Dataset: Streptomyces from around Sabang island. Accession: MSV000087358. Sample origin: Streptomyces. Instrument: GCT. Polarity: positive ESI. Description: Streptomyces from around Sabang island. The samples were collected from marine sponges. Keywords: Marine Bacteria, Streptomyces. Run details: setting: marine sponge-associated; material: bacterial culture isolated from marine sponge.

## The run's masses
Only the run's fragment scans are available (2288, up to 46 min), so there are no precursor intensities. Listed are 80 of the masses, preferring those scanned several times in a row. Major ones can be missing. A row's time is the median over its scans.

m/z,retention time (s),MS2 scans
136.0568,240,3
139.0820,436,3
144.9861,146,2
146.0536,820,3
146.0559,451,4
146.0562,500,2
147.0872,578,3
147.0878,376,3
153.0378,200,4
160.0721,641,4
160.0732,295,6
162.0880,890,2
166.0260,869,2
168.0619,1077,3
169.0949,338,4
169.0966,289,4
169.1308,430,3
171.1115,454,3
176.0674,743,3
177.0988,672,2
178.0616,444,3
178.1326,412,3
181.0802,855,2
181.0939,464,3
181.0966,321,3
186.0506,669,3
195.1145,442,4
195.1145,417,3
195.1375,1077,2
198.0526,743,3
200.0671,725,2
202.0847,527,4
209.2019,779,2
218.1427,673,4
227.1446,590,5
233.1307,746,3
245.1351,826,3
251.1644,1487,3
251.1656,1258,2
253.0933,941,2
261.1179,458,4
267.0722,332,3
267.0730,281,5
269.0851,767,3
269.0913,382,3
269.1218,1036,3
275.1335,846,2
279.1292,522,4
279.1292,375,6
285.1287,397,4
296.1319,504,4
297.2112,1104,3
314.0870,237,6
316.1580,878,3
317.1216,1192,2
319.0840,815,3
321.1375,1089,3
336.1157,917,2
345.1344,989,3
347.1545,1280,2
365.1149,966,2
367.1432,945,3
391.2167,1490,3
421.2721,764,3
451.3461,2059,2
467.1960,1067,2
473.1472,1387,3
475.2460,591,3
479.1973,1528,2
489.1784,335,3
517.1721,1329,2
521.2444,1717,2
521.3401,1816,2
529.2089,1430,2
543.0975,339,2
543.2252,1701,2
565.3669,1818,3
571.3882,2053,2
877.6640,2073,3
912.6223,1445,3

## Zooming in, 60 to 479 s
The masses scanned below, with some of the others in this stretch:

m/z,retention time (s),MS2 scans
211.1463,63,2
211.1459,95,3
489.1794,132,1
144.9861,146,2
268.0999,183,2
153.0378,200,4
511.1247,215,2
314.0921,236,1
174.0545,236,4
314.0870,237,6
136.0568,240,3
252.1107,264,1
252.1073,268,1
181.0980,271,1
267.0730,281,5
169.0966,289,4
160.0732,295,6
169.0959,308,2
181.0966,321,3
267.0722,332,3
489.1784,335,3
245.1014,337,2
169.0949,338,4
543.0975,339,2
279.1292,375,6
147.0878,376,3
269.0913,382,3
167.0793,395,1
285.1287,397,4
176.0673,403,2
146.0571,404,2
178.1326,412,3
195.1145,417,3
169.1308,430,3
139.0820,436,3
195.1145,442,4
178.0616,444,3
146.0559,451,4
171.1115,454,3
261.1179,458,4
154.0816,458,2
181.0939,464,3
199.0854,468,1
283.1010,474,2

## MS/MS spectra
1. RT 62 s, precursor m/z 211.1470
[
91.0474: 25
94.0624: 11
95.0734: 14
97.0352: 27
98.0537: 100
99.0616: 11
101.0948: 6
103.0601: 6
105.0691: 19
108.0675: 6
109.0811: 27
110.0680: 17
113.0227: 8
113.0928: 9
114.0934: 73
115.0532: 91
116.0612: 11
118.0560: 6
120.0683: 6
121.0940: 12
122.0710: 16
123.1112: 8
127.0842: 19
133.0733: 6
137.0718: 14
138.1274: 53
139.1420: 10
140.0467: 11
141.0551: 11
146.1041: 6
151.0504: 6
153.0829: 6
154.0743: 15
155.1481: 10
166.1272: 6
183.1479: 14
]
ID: Tentative composition C11H19N2O2+. A better scan would help confirm this.
Peak assignments: 101.0948 C6H13O+ (loss of C5H6N2O); 105.0691 C8H9+ (loss of C3H10N2O2); 114.0934 C6H12NO+ (loss of C5H7NO); 115.0532 C9H7+; 137.0718 C7H9N2O+ (loss of C4H10O); 138.1274 C9H16N+ (loss of C2H3NO2); 183.1479 C10H19N2O+ (loss of CO)

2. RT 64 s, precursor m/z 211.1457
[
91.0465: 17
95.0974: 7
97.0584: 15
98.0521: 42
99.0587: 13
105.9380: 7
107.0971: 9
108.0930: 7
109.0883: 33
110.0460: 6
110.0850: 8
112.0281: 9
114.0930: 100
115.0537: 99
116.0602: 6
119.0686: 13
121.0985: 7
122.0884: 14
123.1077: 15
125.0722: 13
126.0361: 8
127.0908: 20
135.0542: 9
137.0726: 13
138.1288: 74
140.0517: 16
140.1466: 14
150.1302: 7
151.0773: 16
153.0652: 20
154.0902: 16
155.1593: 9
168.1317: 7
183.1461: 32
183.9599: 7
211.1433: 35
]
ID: Tentatively Cyclo(proline-leucine), CC(C)CC1NC(=O)C2CCCN2C1=O or a related isomer (C11H18N2O2, [M+H]+).
Peak assignments: 114.0930 C6H12NO+ (loss of C5H7NO); 115.0537 C9H7+; 121.0985 C4H13N2O2+ (loss of C7H6); 125.0722 C6H9N2O+ (loss of C5H10O); 137.0726 C7H9N2O+ (loss of C4H10O); 138.1288 C9H16N+ (loss of C2H3NO2); 151.0773 C9H11O2+ (loss of C2H8N2); 153.0652 C7H9N2O2+ (loss of C4H10); 211.1433 precursor

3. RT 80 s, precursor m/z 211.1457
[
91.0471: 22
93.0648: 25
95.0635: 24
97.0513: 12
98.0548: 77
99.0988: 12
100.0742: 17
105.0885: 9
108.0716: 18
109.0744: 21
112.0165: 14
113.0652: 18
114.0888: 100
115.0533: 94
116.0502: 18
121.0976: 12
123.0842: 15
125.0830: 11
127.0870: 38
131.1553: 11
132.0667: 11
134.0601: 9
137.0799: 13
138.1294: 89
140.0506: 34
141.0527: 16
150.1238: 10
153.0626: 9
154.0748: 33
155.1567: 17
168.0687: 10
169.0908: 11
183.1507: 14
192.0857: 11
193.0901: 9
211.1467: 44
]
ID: Tentative composition C11H19N2O2+.

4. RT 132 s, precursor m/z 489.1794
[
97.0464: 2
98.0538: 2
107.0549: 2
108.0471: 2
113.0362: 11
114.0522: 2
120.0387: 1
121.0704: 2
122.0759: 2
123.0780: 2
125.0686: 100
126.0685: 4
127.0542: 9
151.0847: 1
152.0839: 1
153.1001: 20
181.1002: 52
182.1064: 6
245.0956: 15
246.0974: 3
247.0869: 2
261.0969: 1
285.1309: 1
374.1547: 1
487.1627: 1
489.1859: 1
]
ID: Tentative composition C20H33N4O6S2+.
Peak assignments: 113.0362 C4H5N2O2+; 127.0542 C10H7+; 489.1859 precursor

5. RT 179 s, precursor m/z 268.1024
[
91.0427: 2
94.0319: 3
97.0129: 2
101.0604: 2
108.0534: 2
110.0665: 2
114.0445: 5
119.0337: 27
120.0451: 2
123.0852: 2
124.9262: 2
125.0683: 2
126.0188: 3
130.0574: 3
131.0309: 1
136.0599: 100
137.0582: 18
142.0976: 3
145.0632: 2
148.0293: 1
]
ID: Tentatively Adenosine, Nc1ncnc2c1ncn2C1OC(CO)C(O)C1O or a related isomer (C10H13N5O4, [M+H]+).
Chance of each structure for C10H13N5O4 [M+H]+: Adenosine, Nc1ncnc2c1ncn2C1OC(CO)C(O)C1O 0.36; not listed 0.64
Peak assignments: 136.0599 C4H10NO4+ (loss of C6H4N4)

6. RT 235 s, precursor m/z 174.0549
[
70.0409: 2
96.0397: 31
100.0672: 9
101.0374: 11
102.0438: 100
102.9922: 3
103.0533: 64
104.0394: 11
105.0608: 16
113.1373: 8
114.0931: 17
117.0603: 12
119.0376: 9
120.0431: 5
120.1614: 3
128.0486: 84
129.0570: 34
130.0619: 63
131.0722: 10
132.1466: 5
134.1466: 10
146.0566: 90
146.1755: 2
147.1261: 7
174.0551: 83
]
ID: Ion C10H8NO2+, likely [M+H]+ of C10H7NO2; structure open.

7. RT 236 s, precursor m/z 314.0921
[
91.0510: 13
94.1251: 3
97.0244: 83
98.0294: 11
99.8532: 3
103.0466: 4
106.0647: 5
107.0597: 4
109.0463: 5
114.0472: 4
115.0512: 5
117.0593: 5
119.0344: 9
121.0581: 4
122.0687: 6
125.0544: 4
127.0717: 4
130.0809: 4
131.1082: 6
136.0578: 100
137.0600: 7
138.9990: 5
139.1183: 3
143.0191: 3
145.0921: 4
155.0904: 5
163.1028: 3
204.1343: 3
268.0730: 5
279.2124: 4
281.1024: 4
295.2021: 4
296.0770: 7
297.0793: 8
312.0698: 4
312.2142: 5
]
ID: Tentative composition C11H16N5O4S+.
Chance of each structure for C11H15N5O4S [M+H]+: 5'-Deoxy-5'-(methylsulfinyl)adenosine, C[S+]([O-])CC1OC(n2cnc3c(N)ncnc32)C(O)C1O 0.20; not listed 0.80
Peak assignments: 91.0510 C2H7N2O2+; 106.0647 C7H8N+; 107.0597 C6H7N2+; 115.0512 C4H7N2O2+ (loss of C7H9N3O2S)

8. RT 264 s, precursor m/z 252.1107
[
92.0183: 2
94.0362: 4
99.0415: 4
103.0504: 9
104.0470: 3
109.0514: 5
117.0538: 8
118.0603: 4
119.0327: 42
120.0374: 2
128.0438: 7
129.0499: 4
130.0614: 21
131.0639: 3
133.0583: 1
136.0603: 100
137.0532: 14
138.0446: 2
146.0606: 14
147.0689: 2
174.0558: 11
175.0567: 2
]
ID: Tentatively Deoxyadenosine, Nc1ncnc2c1ncn2C1CC(O)C(CO)O1 (C10H13N5O3, [M+H]+). A better scan would help confirm this.
Chance of each structure for C10H13N5O3 [M+H]+: Deoxyadenosine, Nc1ncnc2c1ncn2C1CC(O)C(CO)O1 0.51; 5'-deoxyadenosine, CC1OC(n2cnc3c(N)ncnc32)C(O)C1O 0.05; not listed 0.44
Peak assignments: 103.0504 C3H7N2O2+ (loss of C7H7N3O); 109.0514 C4H5N4+ (loss of C6H9NO3); 117.0538 C5H9O3+ (loss of C5H5N5); 130.0614 C4H8N3O2+ (loss of C6H6N2O); 136.0603 C5H6N5+ (loss of C5H8O3)

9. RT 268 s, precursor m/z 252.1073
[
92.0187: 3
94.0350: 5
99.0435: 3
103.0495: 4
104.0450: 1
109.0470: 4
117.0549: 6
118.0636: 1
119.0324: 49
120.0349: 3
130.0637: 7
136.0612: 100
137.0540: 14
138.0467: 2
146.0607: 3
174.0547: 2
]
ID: Tentatively Deoxyadenosine, Nc1ncnc2c1ncn2C1CC(O)C(CO)O1 (C10H13N5O3, [M+H]+).
Chance of each structure for C10H13N5O3 [M+H]+: Deoxyadenosine, Nc1ncnc2c1ncn2C1CC(O)C(CO)O1 0.51; 5'-deoxyadenosine, CC1OC(n2cnc3c(N)ncnc32)C(O)C1O 0.05; not listed 0.44
Peak assignments: 103.0495 C3H7N2O2+ (loss of C7H7N3O); 117.0549 C5H9O3+ (loss of C5H5N5); 136.0612 C5H6N5+ (loss of C5H8O3)

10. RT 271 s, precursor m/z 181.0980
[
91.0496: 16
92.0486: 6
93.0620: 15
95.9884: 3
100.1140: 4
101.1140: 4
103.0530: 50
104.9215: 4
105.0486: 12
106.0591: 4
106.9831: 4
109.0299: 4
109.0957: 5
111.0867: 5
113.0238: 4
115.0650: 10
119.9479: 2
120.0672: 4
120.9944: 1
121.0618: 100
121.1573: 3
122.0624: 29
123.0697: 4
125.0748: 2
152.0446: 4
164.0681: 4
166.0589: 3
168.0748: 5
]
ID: Tentative composition C9H13N2O2+. Some main peaks are unassigned, so the spectrum may be mixed.

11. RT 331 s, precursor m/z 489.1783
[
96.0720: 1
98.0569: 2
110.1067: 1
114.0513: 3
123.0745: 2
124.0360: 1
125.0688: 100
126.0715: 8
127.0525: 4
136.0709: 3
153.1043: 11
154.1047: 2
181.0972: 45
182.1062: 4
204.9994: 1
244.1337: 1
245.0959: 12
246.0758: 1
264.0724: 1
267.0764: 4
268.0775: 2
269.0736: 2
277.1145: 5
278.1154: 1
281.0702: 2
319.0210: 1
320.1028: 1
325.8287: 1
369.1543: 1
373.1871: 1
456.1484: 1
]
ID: Tentative composition C20H33N4O6S2+.
Peak assignments: 127.0525 C5H7N2O2+; 153.1043 C8H13N2O+; 181.0972 C9H13N2O2+

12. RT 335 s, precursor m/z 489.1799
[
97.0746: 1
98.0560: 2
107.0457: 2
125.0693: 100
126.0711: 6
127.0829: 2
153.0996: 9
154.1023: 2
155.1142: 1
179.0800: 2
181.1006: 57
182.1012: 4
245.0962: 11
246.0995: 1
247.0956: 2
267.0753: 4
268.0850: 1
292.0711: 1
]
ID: Tentative composition C20H33N4O6S2+.

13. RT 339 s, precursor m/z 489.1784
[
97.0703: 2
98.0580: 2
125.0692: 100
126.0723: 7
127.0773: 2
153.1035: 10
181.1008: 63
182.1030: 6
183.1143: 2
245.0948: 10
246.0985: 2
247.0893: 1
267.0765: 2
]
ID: Tentative composition C20H33N4O6S2+.
Peak assignments: 153.1035 C8H13N2O+

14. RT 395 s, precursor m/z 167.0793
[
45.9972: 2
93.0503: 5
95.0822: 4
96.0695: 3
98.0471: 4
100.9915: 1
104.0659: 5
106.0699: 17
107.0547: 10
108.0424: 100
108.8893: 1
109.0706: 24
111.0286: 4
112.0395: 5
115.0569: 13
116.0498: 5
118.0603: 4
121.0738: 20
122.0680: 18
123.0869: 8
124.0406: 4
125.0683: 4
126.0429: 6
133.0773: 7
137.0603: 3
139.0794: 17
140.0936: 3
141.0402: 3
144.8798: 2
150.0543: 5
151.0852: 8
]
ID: Tentative composition C6H12N2NaO2+.
Peak assignments: 108.0424 C4H7NNaO+ (loss of C2H5NO); 112.0395 C5H6NO2+; 121.0738 C5H10N2Na+ (loss of CH2O2); 150.0543 C6H9NNaO2+ (loss of NH3)

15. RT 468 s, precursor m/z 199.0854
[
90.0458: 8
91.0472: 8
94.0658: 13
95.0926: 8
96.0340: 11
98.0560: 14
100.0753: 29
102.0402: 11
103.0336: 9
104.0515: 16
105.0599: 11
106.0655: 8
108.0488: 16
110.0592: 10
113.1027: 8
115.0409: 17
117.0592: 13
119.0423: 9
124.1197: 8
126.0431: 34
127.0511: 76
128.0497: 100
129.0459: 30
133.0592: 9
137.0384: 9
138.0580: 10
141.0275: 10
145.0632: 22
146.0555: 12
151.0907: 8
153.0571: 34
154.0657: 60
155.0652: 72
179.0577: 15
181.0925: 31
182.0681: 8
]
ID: Tentative composition C12H11N2O+. Some main peaks are unassigned, so the spectrum may be mixed.

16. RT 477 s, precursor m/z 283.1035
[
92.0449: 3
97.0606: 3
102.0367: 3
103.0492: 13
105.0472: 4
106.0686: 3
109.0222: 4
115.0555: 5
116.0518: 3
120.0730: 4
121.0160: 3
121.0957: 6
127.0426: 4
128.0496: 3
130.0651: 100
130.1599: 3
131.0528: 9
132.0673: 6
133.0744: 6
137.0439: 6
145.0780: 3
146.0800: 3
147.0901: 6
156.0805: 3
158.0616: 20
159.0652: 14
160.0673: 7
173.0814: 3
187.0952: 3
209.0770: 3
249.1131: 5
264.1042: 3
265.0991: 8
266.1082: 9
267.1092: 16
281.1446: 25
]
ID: Tentative composition C14H16N2NaO3+. This ion alone may not settle the call.
Peak assignments: 103.0492 C3H7N2O2+ (loss of C11H9NaO); 115.0555 C9H7+ (loss of C5H9N2NaO3); 130.0651 C9H8N+ (loss of C5H8NNaO3); 133.0744 C6H10N2Na+ (loss of C8H6O3); 147.0901 C7H12N2Na+ (loss of C7H4O3); 158.0616 C10H8NO+ (loss of C4H8NNaO2)

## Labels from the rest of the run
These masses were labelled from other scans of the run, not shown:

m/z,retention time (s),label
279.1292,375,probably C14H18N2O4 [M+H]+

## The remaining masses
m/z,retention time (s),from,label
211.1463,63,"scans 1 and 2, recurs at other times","tentatively Cyclo(proline-leucine) or an isomer, C11H18N2O2 [M+H]+ (perhaps background, or a peak's tail)"
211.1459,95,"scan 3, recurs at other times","tentatively C11H19N2O2+ (perhaps background, or a peak's tail)"
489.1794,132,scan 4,tentatively C20H33N4O6S2+
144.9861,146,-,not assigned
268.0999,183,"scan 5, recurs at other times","tentatively Adenosine or an isomer, C10H13N5O4 [M+H]+ (perhaps background, or a peak's tail)"
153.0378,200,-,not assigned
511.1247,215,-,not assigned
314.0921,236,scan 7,tentatively C11H16N5O4S+
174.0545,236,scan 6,probably C10H7NO2 [M+H]+
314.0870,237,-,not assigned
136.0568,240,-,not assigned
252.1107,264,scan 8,"tentatively Deoxyadenosine, C10H13N5O3 [M+H]+"
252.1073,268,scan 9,"tentatively Deoxyadenosine, C10H13N5O3 [M+H]+"
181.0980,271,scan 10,tentatively C9H13N2O2+ (the spectrum may be mixed)
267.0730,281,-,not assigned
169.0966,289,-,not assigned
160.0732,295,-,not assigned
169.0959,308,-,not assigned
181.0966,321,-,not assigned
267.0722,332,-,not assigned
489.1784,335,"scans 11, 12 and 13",tentatively C20H33N4O6S2+
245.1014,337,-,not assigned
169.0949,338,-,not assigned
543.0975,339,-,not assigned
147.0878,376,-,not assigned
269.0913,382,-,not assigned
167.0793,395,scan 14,tentatively C6H12N2NaO2+
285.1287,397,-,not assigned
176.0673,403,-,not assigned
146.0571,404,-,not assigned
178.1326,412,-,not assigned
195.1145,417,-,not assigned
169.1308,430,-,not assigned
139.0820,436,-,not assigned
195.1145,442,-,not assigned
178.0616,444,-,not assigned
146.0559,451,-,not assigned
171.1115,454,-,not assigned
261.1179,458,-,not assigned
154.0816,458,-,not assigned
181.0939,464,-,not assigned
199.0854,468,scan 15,tentatively C12H11N2O+ (the spectrum may be mixed)
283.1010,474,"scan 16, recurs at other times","tentatively C14H16N2NaO3+ (perhaps background, or a peak's tail)"